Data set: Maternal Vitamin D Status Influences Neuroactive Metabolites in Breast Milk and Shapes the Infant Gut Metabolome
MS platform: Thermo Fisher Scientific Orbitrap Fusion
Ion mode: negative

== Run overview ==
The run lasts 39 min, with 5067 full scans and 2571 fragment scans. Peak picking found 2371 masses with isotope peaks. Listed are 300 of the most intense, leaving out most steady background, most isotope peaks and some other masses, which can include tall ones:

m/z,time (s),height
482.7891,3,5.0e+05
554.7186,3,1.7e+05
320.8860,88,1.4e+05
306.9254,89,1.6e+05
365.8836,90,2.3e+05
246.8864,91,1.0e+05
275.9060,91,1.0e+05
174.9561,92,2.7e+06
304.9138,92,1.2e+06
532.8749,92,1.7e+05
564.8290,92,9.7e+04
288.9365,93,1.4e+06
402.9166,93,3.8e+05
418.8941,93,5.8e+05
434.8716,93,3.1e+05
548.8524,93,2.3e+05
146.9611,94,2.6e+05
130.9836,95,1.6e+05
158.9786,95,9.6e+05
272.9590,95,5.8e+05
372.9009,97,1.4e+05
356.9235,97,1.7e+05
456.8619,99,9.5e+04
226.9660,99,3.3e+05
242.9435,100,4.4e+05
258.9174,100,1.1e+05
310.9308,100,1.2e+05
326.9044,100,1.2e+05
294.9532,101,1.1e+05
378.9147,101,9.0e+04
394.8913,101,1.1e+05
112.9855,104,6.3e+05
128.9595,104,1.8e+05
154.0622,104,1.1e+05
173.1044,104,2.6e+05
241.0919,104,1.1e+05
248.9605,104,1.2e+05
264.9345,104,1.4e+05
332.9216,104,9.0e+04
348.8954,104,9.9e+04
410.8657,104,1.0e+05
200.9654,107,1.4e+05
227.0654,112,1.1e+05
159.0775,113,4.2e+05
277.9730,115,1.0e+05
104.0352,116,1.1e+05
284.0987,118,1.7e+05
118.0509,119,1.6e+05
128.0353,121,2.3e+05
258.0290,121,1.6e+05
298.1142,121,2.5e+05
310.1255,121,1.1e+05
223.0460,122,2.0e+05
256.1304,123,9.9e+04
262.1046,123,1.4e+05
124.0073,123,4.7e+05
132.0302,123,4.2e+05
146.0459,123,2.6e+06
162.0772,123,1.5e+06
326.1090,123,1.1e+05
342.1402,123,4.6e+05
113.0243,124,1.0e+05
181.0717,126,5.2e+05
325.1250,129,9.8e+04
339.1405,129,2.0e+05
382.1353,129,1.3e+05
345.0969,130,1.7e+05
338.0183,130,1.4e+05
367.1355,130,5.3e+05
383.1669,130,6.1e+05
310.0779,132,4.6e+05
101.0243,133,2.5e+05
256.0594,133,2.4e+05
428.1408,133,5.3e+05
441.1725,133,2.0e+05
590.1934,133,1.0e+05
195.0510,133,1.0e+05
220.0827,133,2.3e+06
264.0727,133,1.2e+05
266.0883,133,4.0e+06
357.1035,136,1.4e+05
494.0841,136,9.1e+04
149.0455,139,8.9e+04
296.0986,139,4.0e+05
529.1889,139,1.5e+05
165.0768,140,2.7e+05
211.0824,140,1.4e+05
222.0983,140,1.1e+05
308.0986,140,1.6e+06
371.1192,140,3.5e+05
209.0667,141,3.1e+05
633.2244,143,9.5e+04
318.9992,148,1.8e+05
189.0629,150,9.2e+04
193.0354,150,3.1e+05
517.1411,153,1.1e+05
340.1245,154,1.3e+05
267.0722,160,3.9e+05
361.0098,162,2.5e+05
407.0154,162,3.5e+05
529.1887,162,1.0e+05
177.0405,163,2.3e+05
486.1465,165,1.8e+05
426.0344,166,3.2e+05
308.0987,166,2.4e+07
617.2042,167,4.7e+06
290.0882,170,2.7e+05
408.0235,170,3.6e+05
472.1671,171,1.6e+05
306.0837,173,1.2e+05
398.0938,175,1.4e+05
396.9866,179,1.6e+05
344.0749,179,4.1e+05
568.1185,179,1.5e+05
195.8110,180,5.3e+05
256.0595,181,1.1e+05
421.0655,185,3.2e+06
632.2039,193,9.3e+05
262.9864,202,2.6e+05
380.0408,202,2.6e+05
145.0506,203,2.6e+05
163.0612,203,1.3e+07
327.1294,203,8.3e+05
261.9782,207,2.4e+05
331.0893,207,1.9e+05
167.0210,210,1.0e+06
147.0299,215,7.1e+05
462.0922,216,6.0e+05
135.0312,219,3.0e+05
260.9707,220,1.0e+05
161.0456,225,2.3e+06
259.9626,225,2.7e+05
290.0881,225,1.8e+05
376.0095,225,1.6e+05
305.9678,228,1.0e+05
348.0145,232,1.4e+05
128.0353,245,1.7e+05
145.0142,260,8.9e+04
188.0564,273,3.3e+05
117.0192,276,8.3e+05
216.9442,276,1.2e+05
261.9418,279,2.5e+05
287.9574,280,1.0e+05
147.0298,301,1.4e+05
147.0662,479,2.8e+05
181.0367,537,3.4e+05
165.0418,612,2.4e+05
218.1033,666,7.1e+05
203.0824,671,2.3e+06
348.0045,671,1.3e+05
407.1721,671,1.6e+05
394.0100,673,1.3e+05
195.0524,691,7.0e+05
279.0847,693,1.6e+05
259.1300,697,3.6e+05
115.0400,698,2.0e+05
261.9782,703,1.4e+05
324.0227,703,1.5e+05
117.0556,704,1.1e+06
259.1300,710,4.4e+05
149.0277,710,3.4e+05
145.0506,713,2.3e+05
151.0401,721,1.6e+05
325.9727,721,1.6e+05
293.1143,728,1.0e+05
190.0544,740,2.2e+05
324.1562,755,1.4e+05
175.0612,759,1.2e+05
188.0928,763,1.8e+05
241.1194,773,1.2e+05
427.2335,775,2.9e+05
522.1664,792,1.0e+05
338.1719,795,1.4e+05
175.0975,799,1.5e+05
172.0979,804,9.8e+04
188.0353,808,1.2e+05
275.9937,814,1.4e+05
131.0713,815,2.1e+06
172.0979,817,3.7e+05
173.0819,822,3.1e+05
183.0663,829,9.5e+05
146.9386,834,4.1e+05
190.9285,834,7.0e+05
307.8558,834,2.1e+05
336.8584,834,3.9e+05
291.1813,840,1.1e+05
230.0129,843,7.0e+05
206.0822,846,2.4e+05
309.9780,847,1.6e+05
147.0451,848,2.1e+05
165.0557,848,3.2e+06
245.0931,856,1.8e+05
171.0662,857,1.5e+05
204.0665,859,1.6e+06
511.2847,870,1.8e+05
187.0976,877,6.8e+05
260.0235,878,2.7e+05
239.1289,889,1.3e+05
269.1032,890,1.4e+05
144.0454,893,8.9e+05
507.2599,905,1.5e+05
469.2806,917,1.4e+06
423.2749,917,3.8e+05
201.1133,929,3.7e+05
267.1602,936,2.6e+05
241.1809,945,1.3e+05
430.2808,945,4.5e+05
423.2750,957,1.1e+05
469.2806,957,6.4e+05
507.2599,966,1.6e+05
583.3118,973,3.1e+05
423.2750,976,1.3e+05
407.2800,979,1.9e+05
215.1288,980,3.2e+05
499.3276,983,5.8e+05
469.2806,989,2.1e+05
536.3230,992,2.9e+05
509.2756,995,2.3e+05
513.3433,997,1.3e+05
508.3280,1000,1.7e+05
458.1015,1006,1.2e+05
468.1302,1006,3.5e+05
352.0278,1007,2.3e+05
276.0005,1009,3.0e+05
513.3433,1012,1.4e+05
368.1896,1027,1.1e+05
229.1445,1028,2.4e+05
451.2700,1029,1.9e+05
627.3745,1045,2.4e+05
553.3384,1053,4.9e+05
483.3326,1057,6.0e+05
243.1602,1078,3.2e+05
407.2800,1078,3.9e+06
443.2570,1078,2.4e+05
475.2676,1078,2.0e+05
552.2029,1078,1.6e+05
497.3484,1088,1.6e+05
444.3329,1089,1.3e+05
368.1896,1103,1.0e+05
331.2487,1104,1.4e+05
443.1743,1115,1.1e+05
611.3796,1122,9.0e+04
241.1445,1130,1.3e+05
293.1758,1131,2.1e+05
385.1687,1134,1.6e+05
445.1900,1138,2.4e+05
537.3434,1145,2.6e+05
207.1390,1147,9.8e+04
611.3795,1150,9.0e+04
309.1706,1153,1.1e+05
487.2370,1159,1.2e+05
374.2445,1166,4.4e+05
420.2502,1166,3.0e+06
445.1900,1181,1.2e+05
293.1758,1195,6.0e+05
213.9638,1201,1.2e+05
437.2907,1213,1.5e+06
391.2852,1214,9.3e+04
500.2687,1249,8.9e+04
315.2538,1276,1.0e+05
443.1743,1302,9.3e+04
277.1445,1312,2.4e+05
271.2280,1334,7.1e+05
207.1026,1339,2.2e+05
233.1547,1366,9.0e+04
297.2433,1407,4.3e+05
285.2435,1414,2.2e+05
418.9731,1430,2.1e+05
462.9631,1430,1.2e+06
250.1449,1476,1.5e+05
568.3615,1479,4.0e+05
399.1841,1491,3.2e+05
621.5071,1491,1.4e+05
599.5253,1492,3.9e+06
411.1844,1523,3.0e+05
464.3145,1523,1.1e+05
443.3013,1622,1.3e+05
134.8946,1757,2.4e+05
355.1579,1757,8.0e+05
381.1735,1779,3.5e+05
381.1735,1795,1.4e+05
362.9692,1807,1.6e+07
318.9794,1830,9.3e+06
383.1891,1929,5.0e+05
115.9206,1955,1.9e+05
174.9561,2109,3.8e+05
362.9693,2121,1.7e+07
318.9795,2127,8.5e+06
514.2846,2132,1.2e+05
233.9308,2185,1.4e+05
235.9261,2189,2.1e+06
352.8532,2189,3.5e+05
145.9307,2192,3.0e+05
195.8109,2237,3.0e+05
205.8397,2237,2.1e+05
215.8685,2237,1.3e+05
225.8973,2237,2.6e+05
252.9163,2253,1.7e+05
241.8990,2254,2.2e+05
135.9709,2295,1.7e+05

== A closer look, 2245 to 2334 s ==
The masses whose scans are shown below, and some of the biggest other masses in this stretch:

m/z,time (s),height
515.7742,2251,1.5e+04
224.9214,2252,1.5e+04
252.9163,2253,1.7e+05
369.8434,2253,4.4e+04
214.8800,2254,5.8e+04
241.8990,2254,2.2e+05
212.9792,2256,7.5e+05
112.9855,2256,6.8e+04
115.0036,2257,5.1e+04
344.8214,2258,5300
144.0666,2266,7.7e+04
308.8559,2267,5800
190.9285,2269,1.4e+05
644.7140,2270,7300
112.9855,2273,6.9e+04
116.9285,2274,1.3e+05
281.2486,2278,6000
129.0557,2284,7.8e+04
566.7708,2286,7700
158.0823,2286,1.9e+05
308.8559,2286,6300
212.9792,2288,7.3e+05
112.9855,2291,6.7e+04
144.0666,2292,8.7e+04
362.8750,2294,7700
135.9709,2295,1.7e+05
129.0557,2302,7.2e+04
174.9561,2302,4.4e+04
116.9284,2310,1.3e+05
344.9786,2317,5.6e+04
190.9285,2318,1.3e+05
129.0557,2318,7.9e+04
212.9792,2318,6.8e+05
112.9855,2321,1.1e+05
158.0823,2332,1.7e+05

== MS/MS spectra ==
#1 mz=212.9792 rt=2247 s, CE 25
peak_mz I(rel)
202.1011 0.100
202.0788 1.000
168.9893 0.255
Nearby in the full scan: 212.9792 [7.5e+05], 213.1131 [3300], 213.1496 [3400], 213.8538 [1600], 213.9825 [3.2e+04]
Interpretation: The ion is C4F7O2-. Some main peaks are unassigned, so the spectrum may be mixed.

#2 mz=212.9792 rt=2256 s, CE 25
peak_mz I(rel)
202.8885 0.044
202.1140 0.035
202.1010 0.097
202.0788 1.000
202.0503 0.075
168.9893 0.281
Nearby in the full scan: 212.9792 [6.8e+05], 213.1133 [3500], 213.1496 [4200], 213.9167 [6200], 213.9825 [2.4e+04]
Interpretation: The ion is C4F7O2-. Some main peaks are unassigned, so the spectrum may be mixed.

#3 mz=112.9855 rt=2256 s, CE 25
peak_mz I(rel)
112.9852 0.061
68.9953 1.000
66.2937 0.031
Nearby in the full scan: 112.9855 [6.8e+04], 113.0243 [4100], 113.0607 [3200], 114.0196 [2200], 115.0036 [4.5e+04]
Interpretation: Ion C2F3O2-, likely [M-H]- of C2HF3O2; structure open. Estimated probability 0.92. Likely class: Carboxylic acids and derivatives. A better scan would help confirm this.
Fragment ions: 112.9852 C2F3O2- precursor; 68.9953 CF3- (loss of CO2)
Possible structures for C2HF3O2 [M-H]- (probability): 45% Trifluoroacetic acid, O=C(O)C(F)(F)F; 9% 2,2-difluoro-2-hydroxyacetyl fluoride, O=C(F)C(O)(F)F; 4% difluoromethyl carbonofluoridate, O=C(F)OC(F)F; 42% something else

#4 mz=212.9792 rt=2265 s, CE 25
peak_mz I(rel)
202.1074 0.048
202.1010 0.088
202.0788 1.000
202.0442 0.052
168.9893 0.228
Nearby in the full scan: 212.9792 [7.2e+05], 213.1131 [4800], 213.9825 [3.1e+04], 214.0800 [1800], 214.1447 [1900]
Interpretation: The ion is C4F7O2-. Some main peaks are unassigned, so the spectrum may be mixed.

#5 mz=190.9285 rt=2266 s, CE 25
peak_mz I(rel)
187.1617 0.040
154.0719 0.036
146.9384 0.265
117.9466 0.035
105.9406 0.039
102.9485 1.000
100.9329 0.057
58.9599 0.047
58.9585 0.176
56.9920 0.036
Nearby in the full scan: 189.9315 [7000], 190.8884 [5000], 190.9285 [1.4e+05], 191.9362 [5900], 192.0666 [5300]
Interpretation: Reads as inorganic or metal-containing ion. Estimated probability 0.80.

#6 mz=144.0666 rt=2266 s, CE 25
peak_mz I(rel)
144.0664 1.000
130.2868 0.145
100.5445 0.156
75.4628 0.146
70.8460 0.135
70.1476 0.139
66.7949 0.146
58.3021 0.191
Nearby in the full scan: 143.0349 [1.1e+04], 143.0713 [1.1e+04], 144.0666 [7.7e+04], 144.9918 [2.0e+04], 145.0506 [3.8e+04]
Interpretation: The ion is C6H10NO3-. A better scan would help confirm this.

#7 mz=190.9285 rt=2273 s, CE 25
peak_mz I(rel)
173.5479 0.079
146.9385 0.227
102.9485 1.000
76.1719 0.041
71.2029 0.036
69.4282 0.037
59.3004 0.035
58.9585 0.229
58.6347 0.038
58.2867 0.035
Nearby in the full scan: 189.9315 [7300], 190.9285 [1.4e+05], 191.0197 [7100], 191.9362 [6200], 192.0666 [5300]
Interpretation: Reads as inorganic or metal-containing ion. Estimated probability 0.80.

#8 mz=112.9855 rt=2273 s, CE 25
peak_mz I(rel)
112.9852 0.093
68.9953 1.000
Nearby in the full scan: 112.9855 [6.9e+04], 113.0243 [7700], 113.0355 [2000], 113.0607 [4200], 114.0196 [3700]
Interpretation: Tentatively Trifluoroacetic acid, O=C(O)C(F)(F)F (C2HF3O2, [M-H]-). Estimated probability 0.65. Likely class: Carboxylic acids and derivatives.
Fragment ions: 112.9852 C2F3O2- precursor; 68.9953 CF3- (loss of CO2)
Possible structures for C2HF3O2 [M-H]- (probability): 65% Trifluoroacetic acid, O=C(O)C(F)(F)F; 9% 2,2-difluoro-2-hydroxyacetyl fluoride, O=C(F)C(O)(F)F; 4% difluoromethyl carbonofluoridate, O=C(F)OC(F)F; 22% something else

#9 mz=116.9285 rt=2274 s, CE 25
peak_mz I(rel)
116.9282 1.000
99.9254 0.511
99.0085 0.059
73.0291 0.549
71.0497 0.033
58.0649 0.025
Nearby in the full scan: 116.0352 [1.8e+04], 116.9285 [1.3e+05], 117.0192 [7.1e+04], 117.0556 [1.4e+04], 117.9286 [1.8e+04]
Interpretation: No formula scored well. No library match.

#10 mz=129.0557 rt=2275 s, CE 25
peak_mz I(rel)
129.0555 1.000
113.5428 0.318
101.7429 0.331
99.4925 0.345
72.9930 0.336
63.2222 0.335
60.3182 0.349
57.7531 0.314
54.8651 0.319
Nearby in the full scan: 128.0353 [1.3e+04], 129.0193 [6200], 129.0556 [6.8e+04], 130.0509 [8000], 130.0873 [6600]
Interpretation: The ion is C6H9O3-. A better scan would help confirm this. Some main peaks are unassigned, so the spectrum may be mixed.

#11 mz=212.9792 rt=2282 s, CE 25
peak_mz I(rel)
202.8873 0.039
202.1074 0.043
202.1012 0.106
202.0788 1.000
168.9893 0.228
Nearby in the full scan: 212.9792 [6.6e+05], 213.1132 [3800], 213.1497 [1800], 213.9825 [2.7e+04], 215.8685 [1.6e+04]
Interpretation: The ion is C4F7O2-. Some main peaks are unassigned, so the spectrum may be mixed.

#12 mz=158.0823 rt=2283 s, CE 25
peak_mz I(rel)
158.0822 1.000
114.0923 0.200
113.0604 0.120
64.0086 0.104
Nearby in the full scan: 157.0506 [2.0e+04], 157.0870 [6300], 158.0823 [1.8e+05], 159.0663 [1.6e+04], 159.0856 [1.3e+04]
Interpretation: Ion C7H12NO3-, likely [M-H]- of C7H13NO3; structure open. Estimated probability 0.91.
Fragment ions: 158.0822 C7H12NO3- precursor; 114.0923 C6H12NO- (loss of CO2); 113.0604 C6H9O2- (loss of CH3NO)

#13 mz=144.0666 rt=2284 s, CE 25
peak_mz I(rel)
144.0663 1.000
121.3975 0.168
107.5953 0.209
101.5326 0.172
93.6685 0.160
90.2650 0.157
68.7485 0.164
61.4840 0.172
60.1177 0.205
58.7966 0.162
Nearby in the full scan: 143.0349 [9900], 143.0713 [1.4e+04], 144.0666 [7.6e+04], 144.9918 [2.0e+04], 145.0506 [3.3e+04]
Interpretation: The ion is C6H10NO3-. A better scan would help confirm this. Some main peaks are unassigned, so the spectrum may be mixed.

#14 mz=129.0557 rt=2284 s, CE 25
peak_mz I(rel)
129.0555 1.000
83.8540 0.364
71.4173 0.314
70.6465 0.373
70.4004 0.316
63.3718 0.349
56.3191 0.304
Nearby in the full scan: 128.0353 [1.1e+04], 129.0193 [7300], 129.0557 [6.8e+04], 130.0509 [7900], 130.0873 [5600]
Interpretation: The ion is C6H9O3-. A better scan would help confirm this. Some main peaks are unassigned, so the spectrum may be mixed.

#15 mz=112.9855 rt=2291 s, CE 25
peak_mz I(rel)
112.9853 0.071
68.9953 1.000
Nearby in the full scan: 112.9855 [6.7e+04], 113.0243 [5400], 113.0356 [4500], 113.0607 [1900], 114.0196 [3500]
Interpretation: [M-H]- of C2HF3O2, probably Trifluoroacetic acid, O=C(O)C(F)(F)F. Estimated probability 0.77. Likely class: Carboxylic acids and derivatives. A better scan would help confirm this.
Fragment ions: 112.9853 C2F3O2- precursor; 68.9953 CF3- (loss of CO2)
Possible structures for C2HF3O2 [M-H]- (probability): 77% Trifluoroacetic acid, O=C(O)C(F)(F)F; 23% something else

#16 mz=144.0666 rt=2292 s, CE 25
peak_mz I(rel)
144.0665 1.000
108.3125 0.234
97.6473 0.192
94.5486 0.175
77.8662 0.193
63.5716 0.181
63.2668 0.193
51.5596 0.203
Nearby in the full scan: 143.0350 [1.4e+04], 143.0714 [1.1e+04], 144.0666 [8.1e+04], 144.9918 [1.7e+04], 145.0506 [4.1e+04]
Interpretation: The ion is C6H10NO3-. A better scan would help confirm this.

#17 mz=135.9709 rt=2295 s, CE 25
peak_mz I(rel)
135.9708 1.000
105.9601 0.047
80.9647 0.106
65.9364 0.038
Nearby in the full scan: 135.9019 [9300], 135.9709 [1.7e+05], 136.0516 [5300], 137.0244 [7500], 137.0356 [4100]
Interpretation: Ion C2H2NO4S-, likely [M-H]- of C2H3NO4S; structure open. Estimated probability 0.72.
Fragment ions: 135.9708 C2H2NO4S- precursor; 105.9601 CNO3S- (loss of CH2O); 80.9647 HO3S- (loss of C2HNO)
Possible structures for C2H3NO4S [M-H]- (probability): 15% methoxy azanylidynemethanesulfonate, COOS(=O)(=O)C#N; 3% cyanatomethanesulfonic acid, N#COCS(=O)(=O)O; 3% methyl N-(oxomethylidene)sulfamate, COS(=O)(=O)N=C=O; 79% something else

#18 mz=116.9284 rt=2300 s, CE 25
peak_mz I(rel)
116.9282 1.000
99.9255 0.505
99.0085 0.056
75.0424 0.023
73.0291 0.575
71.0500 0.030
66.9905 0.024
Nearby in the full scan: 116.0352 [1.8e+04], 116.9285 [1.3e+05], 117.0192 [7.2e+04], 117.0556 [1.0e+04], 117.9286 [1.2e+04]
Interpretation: No formula scored well. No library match.

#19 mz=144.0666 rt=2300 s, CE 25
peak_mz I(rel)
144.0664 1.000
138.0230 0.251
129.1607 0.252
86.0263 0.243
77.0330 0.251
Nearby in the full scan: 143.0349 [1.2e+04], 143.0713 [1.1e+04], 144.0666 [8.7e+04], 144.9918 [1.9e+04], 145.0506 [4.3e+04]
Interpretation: Ion C6H10NO3-, likely [M-H]- of C6H11NO3; structure open.

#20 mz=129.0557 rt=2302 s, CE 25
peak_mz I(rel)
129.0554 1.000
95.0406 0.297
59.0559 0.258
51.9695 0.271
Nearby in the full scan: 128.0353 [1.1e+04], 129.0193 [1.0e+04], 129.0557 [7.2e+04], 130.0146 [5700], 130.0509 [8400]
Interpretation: The ion is C6H9O3-.

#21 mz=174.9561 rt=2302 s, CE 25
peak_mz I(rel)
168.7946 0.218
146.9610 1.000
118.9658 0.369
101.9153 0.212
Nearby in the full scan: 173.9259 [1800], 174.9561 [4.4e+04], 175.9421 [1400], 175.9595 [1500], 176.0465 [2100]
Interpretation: Tentative composition CH5O6P2-. Estimated probability 0.60.
Fragment ions: 146.9610 H5O5P2- (loss of CO)
Possible structures for CH6O6P2 [M-H]- (probability): 41% Medronic acid, O=P(O)(O)CP(=O)(O)O; 59% something else

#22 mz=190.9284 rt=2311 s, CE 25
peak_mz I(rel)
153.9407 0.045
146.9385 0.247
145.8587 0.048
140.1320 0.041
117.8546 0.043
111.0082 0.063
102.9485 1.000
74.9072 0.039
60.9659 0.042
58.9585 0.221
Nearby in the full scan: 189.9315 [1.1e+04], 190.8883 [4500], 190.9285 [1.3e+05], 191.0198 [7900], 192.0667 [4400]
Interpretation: Reads as inorganic or metal-containing ion. Estimated probability 0.80.

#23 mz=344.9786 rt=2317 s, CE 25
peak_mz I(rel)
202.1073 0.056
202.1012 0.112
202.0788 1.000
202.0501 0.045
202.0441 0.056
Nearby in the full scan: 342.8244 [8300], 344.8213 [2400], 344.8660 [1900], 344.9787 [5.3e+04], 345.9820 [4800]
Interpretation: Tentative formulas, best first: C16H11BrClN2- 0.17. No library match.

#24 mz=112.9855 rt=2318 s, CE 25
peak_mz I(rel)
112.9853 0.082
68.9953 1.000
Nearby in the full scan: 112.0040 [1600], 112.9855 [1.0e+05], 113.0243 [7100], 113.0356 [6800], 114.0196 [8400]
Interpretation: Ion C2F3O2-, likely [M-H]- of C2HF3O2; structure open. A better scan would help confirm this. Estimated probability 0.92.
Fragment ions: 112.9853 C2F3O2- precursor; 68.9953 CF3- (loss of CO2)
Possible structures for C2HF3O2 [M-H]- (probability): 45% Trifluoroacetic acid, O=C(O)C(F)(F)F; 9% 2,2-difluoro-2-hydroxyacetyl fluoride, O=C(F)C(O)(F)F; 4% difluoromethyl carbonofluoridate, O=C(F)OC(F)F; 42% something else

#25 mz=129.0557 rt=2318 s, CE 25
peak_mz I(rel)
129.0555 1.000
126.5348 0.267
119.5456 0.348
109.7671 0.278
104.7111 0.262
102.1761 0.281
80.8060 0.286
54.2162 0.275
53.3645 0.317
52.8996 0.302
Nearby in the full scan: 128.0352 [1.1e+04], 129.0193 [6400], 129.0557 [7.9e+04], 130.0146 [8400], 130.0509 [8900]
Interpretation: The ion is C6H9O3-. A better scan would help confirm this. Some main peaks are unassigned, so the spectrum may be mixed.

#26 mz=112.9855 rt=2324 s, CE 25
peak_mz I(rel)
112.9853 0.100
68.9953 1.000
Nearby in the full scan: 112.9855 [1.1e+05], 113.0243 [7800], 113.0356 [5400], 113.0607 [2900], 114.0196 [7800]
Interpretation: Tentatively Trifluoroacetic acid, O=C(O)C(F)(F)F (C2HF3O2, [M-H]-). Estimated probability 0.51. Likely class: Carboxylic acids and derivatives.
Fragment ions: 112.9853 C2F3O2- precursor; 68.9953 CF3- (loss of CO2)
Possible structures for C2HF3O2 [M-H]- (probability): 51% Trifluoroacetic acid, O=C(O)C(F)(F)F; 10% 2,2-difluoro-2-hydroxyacetyl fluoride, O=C(F)C(O)(F)F; 4% difluoromethyl carbonofluoridate, O=C(F)OC(F)F; 35% something else

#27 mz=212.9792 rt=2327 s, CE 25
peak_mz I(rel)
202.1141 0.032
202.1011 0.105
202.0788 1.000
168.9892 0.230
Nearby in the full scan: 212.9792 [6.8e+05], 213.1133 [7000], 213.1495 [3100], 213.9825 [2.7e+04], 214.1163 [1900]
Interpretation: The ion is C4F7O2-. Some main peaks are unassigned, so the spectrum may be mixed.

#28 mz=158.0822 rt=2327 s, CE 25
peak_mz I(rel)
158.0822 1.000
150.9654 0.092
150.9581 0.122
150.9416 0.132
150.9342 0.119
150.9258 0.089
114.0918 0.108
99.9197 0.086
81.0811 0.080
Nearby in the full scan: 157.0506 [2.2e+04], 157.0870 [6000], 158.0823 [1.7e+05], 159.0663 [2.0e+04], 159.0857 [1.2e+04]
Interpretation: Tentative composition C7H12NO3-.

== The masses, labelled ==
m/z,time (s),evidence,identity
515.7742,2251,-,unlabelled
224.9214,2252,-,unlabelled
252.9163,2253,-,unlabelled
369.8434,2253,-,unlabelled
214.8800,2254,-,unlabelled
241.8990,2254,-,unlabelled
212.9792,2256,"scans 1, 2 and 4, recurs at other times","probably C4F7O2- (the spectrum may be mixed) (perhaps background, or a peak's tail)"
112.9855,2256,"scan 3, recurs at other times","probably C2HF3O2 [M-H]- (perhaps background, or a peak's tail)"
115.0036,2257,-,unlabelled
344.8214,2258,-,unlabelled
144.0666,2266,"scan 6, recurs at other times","probably C6H10NO3- (perhaps background, or a peak's tail)"
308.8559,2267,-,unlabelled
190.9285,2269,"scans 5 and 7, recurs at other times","probably an inorganic or metal-containing ion (perhaps background, or a peak's tail)"
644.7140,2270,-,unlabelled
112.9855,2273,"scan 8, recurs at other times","tentatively Trifluoroacetic acid, C2HF3O2 [M-H]-, usually a lab contaminant (perhaps background, or a peak's tail)"
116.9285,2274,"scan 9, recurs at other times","unlabelled (perhaps background, or a peak's tail)"
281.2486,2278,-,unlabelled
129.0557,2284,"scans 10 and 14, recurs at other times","probably C6H9O3- (the spectrum may be mixed) (perhaps background, or a peak's tail)"
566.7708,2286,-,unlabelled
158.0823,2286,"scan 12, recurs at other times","probably C7H13NO3 [M-H]- (perhaps background, or a peak's tail)"
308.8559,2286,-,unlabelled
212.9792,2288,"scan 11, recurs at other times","probably C4F7O2- (the spectrum may be mixed) (perhaps background, or a peak's tail)"
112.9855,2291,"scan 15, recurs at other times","likely Trifluoroacetic acid, C2HF3O2 [M-H]-, usually a lab contaminant (perhaps background, or a peak's tail)"
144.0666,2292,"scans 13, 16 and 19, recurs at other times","probably C6H11NO3 [M-H]- (perhaps background, or a peak's tail)"
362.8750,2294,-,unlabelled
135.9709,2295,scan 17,probably C2H3NO4S [M-H]-
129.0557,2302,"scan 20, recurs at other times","probably C6H9O3- (perhaps background, or a peak's tail)"
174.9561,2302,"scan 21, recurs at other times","tentatively CH5O6P2- (perhaps background, or a peak's tail)"
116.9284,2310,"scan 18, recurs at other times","unlabelled (perhaps background, or a peak's tail)"
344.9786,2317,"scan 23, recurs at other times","unlabelled (perhaps background, or a peak's tail)"
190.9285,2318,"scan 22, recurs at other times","probably an inorganic or metal-containing ion (perhaps background, or a peak's tail)"
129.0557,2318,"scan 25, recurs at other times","probably C6H9O3- (the spectrum may be mixed) (perhaps background, or a peak's tail)"
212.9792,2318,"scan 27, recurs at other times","probably C4F7O2- (the spectrum may be mixed) (perhaps background, or a peak's tail)"
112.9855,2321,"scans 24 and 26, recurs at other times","tentatively Trifluoroacetic acid, C2HF3O2 [M-H]-, usually a lab contaminant (perhaps background, or a peak's tail)"
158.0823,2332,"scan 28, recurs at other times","tentatively C7H12NO3- (perhaps background, or a peak's tail)"